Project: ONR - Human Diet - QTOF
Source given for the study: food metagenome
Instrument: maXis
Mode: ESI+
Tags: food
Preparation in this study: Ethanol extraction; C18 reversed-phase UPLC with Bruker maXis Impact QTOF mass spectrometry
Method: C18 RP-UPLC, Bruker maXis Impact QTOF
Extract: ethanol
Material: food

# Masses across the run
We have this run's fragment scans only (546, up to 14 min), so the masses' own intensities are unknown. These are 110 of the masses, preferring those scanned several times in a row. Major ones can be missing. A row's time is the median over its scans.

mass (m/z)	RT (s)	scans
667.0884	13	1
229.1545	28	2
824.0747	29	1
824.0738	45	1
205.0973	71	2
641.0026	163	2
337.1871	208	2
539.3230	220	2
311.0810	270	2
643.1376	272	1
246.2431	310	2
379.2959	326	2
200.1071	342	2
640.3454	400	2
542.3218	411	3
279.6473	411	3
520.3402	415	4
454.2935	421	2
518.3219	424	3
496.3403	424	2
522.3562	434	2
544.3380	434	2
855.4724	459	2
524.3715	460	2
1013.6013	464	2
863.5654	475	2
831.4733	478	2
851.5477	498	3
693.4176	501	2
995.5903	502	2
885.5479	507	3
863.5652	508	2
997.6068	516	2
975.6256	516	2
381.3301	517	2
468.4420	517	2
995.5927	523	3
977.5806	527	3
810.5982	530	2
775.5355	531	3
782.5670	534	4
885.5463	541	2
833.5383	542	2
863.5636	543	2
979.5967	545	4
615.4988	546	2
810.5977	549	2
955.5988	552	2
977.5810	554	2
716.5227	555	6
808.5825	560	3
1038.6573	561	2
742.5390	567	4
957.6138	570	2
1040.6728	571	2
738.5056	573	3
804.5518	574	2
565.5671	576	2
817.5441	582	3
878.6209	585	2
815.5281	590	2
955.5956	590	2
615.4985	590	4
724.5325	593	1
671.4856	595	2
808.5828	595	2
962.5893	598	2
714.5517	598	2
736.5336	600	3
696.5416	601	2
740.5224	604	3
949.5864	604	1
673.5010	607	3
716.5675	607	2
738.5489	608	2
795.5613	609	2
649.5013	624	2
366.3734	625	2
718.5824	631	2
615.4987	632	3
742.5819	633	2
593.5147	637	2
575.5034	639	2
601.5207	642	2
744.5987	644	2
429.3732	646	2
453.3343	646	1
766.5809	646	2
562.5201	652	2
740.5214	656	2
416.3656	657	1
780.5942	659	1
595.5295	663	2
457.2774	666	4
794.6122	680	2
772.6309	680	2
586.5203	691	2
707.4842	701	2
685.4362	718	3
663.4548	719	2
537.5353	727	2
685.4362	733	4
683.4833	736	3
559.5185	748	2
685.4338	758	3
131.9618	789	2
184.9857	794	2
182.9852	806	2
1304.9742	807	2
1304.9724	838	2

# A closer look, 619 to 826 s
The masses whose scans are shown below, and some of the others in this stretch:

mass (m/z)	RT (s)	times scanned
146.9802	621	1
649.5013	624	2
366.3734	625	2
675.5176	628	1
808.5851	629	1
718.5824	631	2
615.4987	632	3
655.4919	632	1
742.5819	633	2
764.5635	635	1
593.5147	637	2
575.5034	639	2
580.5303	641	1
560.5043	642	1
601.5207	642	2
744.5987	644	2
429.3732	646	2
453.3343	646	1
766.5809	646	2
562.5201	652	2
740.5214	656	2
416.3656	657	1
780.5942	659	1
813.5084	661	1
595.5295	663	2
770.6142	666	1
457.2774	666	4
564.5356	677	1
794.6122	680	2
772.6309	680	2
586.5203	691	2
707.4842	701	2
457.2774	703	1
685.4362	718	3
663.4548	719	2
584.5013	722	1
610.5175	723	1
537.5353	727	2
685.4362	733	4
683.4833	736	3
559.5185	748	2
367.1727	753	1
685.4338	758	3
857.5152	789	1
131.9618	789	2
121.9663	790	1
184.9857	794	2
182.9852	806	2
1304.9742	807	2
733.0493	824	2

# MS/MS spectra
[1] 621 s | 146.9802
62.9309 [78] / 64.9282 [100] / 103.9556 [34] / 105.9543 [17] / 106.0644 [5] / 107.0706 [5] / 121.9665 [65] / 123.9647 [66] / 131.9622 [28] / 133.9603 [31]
Reads as inorganic or metal-containing ion.

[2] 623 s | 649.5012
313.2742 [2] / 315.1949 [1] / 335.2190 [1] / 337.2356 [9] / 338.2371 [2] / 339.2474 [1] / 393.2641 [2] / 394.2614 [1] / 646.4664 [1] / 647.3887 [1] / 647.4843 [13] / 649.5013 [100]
Best ion formula, uncertain: C37H70NaO7+.

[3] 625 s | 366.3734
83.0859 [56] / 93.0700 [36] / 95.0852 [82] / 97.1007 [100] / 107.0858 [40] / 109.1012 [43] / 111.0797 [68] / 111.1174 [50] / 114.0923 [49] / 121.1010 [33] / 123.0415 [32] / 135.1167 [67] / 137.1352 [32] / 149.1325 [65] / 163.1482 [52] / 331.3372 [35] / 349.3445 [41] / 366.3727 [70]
A weak lead: FA 24:1 amide, C24H47NO, [M+H]+.
Fragment ions: 83.0859 C6H11+; 93.0700 C7H9+; 95.0852 C7H11+; 97.1007 C7H13+; 107.0858 C8H11+; 109.1012 C8H13+; 111.0797 C7H11O+; 111.1174 C8H15+; 114.0923 C6H12NO+; 121.1010 C9H13+; 135.1167 C10H15+; 149.1325 C11H17+; 163.1482 C12H19+; 331.3372 C24H43+ (H2O + NH3 lost); 366.3727 C24H48NO+ (precursor)

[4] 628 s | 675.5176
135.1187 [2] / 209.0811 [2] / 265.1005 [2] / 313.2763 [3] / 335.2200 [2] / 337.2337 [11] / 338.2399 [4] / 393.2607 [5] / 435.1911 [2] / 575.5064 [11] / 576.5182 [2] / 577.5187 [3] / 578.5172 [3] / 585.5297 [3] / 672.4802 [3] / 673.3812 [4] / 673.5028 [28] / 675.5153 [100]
Best ion formula, uncertain: C39H72NaO7+. This scan alone may not settle the call.

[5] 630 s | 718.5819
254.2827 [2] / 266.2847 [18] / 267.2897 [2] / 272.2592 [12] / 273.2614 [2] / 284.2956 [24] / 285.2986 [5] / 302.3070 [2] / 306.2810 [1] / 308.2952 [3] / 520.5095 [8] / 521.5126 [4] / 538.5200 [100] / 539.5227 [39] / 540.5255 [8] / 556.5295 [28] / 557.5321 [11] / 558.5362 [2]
A weak lead: HexCer 34:0;O3, C40H79NO9, [M+H]+.
Fragment ions: 266.2847 C18H36N+; 272.2592 C16H34NO2+; 284.2956 C18H38NO+; 520.5095 C34H66NO2+; 538.5200 C34H68NO3+; 556.5295 C34H70NO4+

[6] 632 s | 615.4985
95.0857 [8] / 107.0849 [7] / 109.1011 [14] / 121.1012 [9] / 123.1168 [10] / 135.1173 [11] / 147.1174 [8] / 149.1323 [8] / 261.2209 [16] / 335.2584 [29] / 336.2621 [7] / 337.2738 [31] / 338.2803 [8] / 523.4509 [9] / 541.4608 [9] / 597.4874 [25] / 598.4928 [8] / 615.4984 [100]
Composition C39H67O5+; not identified further. Class: Glycerolipids.
Fragment ions: 95.0857 C7H11+; 107.0849 C8H11+; 109.1011 C8H13+; 121.1012 C9H13+; 123.1168 C9H15+; 135.1173 C10H15+; 147.1174 C11H15+; 149.1323 C11H17+; 261.2209 C18H29O+; 335.2584 C21H35O3+; 337.2738 C21H37O3+; 523.4509 C36H59O2+ (C3H8O3 lost); 541.4608 C36H61O3+ (C3H6O2 lost); 597.4874 C39H65O4+ (H2O lost); 615.4984 C39H67O5+ (precursor)

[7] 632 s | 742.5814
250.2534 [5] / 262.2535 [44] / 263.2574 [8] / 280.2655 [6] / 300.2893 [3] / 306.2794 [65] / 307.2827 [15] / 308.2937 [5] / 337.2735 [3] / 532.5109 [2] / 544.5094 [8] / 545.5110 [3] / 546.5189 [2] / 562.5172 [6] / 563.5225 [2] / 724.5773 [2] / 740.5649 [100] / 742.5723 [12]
Composition C42H80NO9+; not identified further.

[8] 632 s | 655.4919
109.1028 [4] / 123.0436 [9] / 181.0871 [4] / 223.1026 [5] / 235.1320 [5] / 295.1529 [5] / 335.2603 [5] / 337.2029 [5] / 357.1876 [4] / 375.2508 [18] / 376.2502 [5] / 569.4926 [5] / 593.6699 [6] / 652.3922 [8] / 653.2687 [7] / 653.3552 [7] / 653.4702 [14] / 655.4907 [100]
Best ion formula, uncertain: C39H68NaO6+. This scan alone may not settle the call.

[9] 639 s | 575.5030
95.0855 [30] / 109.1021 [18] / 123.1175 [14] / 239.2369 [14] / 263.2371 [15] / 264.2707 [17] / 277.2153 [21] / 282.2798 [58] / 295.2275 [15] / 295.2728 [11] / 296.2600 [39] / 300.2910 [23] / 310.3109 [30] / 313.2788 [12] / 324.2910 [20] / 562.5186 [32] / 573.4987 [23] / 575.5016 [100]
Best ion formula, uncertain: C37H67O4+. Much of the strong signal is not assigned to this ion.

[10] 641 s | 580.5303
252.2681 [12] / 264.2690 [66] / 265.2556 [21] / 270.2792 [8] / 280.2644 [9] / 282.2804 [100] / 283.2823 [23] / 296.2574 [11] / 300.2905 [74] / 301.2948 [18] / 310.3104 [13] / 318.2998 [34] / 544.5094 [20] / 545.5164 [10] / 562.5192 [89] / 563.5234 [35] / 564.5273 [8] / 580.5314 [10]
C36H70NO4+; most likely C36H69NO4 as [M+H]+. No structure assigned.
Fragment ions: 252.2681 C17H34N+; 264.2690 C18H34N+; 270.2792 C17H36NO+; 280.2644 C18H34NO+; 282.2804 C18H36NO+; 300.2905 C18H38NO2+; 310.3104 C20H40NO+; 318.2998 C18H40NO3+; 544.5094 C36H66NO2+ (2 H2O lost); 545.5164 C36H67NO2+•; 562.5192 C36H68NO3+ (H2O lost); 580.5314 C36H70NO4+ (precursor)

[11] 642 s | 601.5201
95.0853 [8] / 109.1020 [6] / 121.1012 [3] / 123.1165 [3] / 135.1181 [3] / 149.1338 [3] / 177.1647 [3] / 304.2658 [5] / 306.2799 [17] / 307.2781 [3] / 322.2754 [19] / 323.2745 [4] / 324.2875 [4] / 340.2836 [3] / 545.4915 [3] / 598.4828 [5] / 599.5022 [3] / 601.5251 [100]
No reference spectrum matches. Formula: undetermined. By mass alone: 123.1165 C9H15+, 121.1012 C9H13+, 109.1020 C8H13+, 95.0853 C7H11+.

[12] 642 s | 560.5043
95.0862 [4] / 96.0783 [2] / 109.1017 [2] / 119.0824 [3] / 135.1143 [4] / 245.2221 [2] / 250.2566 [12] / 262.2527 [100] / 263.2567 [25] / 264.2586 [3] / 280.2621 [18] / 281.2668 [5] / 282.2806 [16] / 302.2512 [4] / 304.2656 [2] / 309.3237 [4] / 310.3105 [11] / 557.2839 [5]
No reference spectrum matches. Candidate ion formulas, none certain: C36H66NO3+ 0.58. If right, neutral C36H65NO3, [M+H]+. If C36H66NO3+: assigned product ions: 310.3105 C20H40NO+, 282.2806 C18H36NO+, 262.2527 C18H32N+.

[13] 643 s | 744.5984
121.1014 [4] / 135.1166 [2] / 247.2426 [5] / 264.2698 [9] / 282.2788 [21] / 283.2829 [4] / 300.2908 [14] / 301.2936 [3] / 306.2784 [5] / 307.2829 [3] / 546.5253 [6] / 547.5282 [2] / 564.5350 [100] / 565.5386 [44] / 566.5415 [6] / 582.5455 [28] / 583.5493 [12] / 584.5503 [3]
[M+H]+ of HexCer 36:1;O3, C42H81NO9.
Fragment ions: 247.2426 C18H31+; 264.2698 C18H34N+; 282.2788 C18H36NO+; 300.2908 C18H38NO2+; 546.5253 C36H68NO2+; 564.5350 C36H70NO3+; 582.5455 C36H72NO4+

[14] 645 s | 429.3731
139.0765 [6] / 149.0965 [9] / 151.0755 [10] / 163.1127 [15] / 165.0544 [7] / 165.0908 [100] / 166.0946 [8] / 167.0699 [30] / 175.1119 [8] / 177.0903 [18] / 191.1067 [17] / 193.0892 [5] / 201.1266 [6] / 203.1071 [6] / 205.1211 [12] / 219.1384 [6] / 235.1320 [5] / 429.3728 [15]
Composition C29H49O2+; not identified further. This scan alone may not settle the call.
Fragment ions: 139.0765 C8H11O2+; 149.0965 C10H13O+; 151.0755 C9H11O2+; 163.1127 C11H15O+; 165.0908 C10H13O2+; 175.1119 C12H15O+; 191.1067 C12H15O2+; 203.1071 C13H15O2+; 219.1384 C14H19O2+; 429.3728 C29H49O2+ (precursor)

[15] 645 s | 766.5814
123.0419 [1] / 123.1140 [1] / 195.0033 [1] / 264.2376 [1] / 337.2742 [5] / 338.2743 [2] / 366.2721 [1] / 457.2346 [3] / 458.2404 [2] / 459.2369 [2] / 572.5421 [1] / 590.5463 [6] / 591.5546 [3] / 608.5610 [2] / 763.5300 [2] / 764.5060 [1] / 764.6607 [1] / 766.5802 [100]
Elutes with scan 13, and together they fit one molecule, C42H81NO9, as [M+H]+ there and [M+Na]+ here. The ion is then C42H81NNaO9+.

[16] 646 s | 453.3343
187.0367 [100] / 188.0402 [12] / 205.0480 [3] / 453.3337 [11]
Best ion formula, uncertain: C28H46NaO3+.
Fragment ions: 187.0367 C9H8NaO3+; 453.3337 C28H46NaO3+ (precursor)
Possible structures for C28H46O3 [M+Na]+ (probability): Cc1c(O)cc2c(c1C=O)OC(C)(CCCC(C)CCCC(C)CCCC(C)C)CC2: 0.11; Cc1cc(O)c(C=O)c2c1OC(C)(CCCC(C)CCCC(C)CCCC(C)C)CC2: 0.10; CC(=O)c1c(O)ccc2c1OC(C)(CCCC(C)CCCC(C)CCCC(C)C)CC2: 0.06; CC(=O)c1cc2c(cc1O)OC(C)(CCCC(C)CCCC(C)CCCC(C)C)CC2: 0.04; not listed: 0.69

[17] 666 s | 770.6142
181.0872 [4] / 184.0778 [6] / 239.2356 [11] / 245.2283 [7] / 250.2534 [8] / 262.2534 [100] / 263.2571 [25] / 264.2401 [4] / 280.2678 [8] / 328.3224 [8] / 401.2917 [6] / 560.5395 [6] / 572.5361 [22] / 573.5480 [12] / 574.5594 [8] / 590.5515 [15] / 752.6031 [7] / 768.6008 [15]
[M+H]+ of HexCer 38:2;O3, C44H83NO9.
Fragment ions: 181.0872 C10H13O3+; 250.2534 C17H32N+; 262.2534 C18H32N+; 328.3224 C20H42NO2+; 401.2917 C22H41O6+; 560.5395 C37H70NO2+; 573.5480 C35H73O5+; 590.5515 C38H72NO3+; 752.6031 C44H82NO8+ (H2O lost)

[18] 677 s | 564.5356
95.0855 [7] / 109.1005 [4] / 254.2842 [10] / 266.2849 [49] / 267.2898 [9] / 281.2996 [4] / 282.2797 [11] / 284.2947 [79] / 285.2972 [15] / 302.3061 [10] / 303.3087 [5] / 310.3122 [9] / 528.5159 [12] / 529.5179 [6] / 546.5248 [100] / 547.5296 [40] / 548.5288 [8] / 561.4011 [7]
C36H70NO3+; most likely C36H69NO3 as [M+H]+. No structure assigned.
Fragment ions: 95.0855 C7H11+; 109.1005 C8H13+; 254.2842 C17H36N+; 266.2849 C18H36N+; 282.2797 C18H36NO+; 284.2947 C18H38NO+; 302.3061 C18H40NO2+; 310.3122 C20H40NO+; 528.5159 C36H66NO+ (2 H2O lost); 546.5248 C36H68NO2+ (H2O lost)

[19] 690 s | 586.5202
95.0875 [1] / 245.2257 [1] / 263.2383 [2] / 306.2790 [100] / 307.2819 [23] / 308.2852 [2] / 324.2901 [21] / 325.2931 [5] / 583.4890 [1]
C38H68NO3+; most likely C38H67NO3 as [M+H]+. No structure assigned.
Fragment ions: 306.2790 C20H36NO+; 324.2901 C20H38NO2+
Possible structures for C38H67NO3 [M+H]+ (probability): CCCCCC=CCC=CCCCCCCCC(=O)NCCOC(=O)CCCCCCCC=CCC=CCCCCC (in silico): 0.18; CCCCCC=CCC=CCCCCCCCC(=O)N(CCO)C(=O)CCCCCCCC=CCC=CCCCCC: 0.04; not listed: 0.78

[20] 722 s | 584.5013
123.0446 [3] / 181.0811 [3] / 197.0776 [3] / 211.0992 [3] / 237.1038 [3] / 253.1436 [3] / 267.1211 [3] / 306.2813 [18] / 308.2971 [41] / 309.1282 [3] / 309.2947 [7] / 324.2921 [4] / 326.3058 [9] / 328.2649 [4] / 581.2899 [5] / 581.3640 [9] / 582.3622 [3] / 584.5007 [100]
Best ion formula, uncertain: C36H67NNaO3+. This ion alone may not settle the call.

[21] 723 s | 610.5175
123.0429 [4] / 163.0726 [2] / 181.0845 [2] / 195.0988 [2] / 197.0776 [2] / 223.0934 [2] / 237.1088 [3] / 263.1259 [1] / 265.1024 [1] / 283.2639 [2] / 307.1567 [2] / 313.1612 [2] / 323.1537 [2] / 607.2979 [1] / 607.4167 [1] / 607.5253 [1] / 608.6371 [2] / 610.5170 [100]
Best ion formula, uncertain: C38H69NNaO3+. This ion alone may not settle the call.

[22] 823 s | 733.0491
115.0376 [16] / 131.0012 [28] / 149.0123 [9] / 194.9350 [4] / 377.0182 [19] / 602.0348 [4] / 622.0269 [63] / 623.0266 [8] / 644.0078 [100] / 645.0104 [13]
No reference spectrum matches. Candidate ion formulas, none certain: C17H27N4O24P2+ 0.14.

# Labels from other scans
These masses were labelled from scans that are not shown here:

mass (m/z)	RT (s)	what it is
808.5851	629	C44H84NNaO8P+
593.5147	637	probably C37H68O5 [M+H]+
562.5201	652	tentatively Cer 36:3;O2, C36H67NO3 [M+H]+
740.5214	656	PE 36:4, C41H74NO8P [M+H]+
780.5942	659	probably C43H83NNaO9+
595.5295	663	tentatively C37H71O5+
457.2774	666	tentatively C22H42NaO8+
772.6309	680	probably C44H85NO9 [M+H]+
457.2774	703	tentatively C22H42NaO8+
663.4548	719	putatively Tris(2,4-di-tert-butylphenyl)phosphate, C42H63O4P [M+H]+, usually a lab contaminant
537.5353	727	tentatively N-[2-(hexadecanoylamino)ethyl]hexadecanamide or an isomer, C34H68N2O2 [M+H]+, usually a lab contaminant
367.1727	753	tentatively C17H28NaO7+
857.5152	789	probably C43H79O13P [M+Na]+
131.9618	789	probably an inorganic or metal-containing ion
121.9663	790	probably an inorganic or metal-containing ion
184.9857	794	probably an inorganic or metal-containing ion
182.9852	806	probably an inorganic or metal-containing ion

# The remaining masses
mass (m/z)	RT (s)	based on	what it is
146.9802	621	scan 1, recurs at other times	probably an inorganic or metal-containing ion (perhaps background, or a peak's tail)
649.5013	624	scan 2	tentatively C37H70NaO7+
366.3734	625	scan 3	tentatively FA 24:1 amide, C24H47NO [M+H]+, usually a lab contaminant
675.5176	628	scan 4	tentatively C39H72NaO7+
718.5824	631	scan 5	tentatively HexCer 34:0;O3, C40H79NO9 [M+H]+
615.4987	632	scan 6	C39H67O5+
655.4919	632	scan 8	tentatively C39H68NaO6+
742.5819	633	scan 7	probably C42H80NO9+
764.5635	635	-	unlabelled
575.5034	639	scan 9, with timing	probably [M+H-H2O]+ of the molecule that gives 593.5147 (C37H68O5)
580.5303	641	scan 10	probably C36H69NO4 [M+H]+
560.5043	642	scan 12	unlabelled
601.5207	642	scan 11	unlabelled
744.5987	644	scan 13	HexCer 36:1;O3, C42H81NO9 [M+H]+
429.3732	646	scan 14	probably C29H49O2+
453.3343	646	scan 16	tentatively C28H46NaO3+
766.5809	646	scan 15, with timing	probably [M+Na]+ of the molecule that gives 744.5987 (HexCer 36:1;O3)
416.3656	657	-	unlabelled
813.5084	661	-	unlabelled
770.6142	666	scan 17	HexCer 38:2;O3, C44H83NO9 [M+H]+
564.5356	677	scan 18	probably C36H69NO3 [M+H]+
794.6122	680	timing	probably [M+Na]+ of the molecule that gives 772.6309 (C44H85NO9)
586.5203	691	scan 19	probably C38H67NO3 [M+H]+
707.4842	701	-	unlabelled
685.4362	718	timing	probably [M+Na]+ of the molecule that gives 663.4548 (putatively Tris(2,4-di-tert-butylphenyl)phosphate), usually a lab contaminant
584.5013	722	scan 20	tentatively C36H67NNaO3+
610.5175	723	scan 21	tentatively C38H69NNaO3+
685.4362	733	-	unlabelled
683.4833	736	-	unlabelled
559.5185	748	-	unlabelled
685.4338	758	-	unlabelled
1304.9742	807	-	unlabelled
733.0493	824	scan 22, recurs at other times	unlabelled (perhaps background, or a peak's tail)

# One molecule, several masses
- At 637 s, 2 masses probably come from one molecule, C37H68O5: 593.5147 [M+H]+ and 575.5034 [M+H-H2O]+.
- At 644 s, 2 masses probably come from one molecule, HexCer 36:1;O3 (C42H81NO9): 744.5987 [M+H]+ and 766.5809 [M+Na]+.
- At 680 s, 2 masses probably come from one molecule, C44H85NO9: 772.6309 [M+H]+ and 794.6122 [M+Na]+.
- At 719 s, 2 masses probably come from one molecule, putatively Tris(2,4-di-tert-butylphenyl)phosphate (C42H63O4P), usually a lab contaminant: 663.4548 [M+H]+ and 685.4362 [M+Na]+.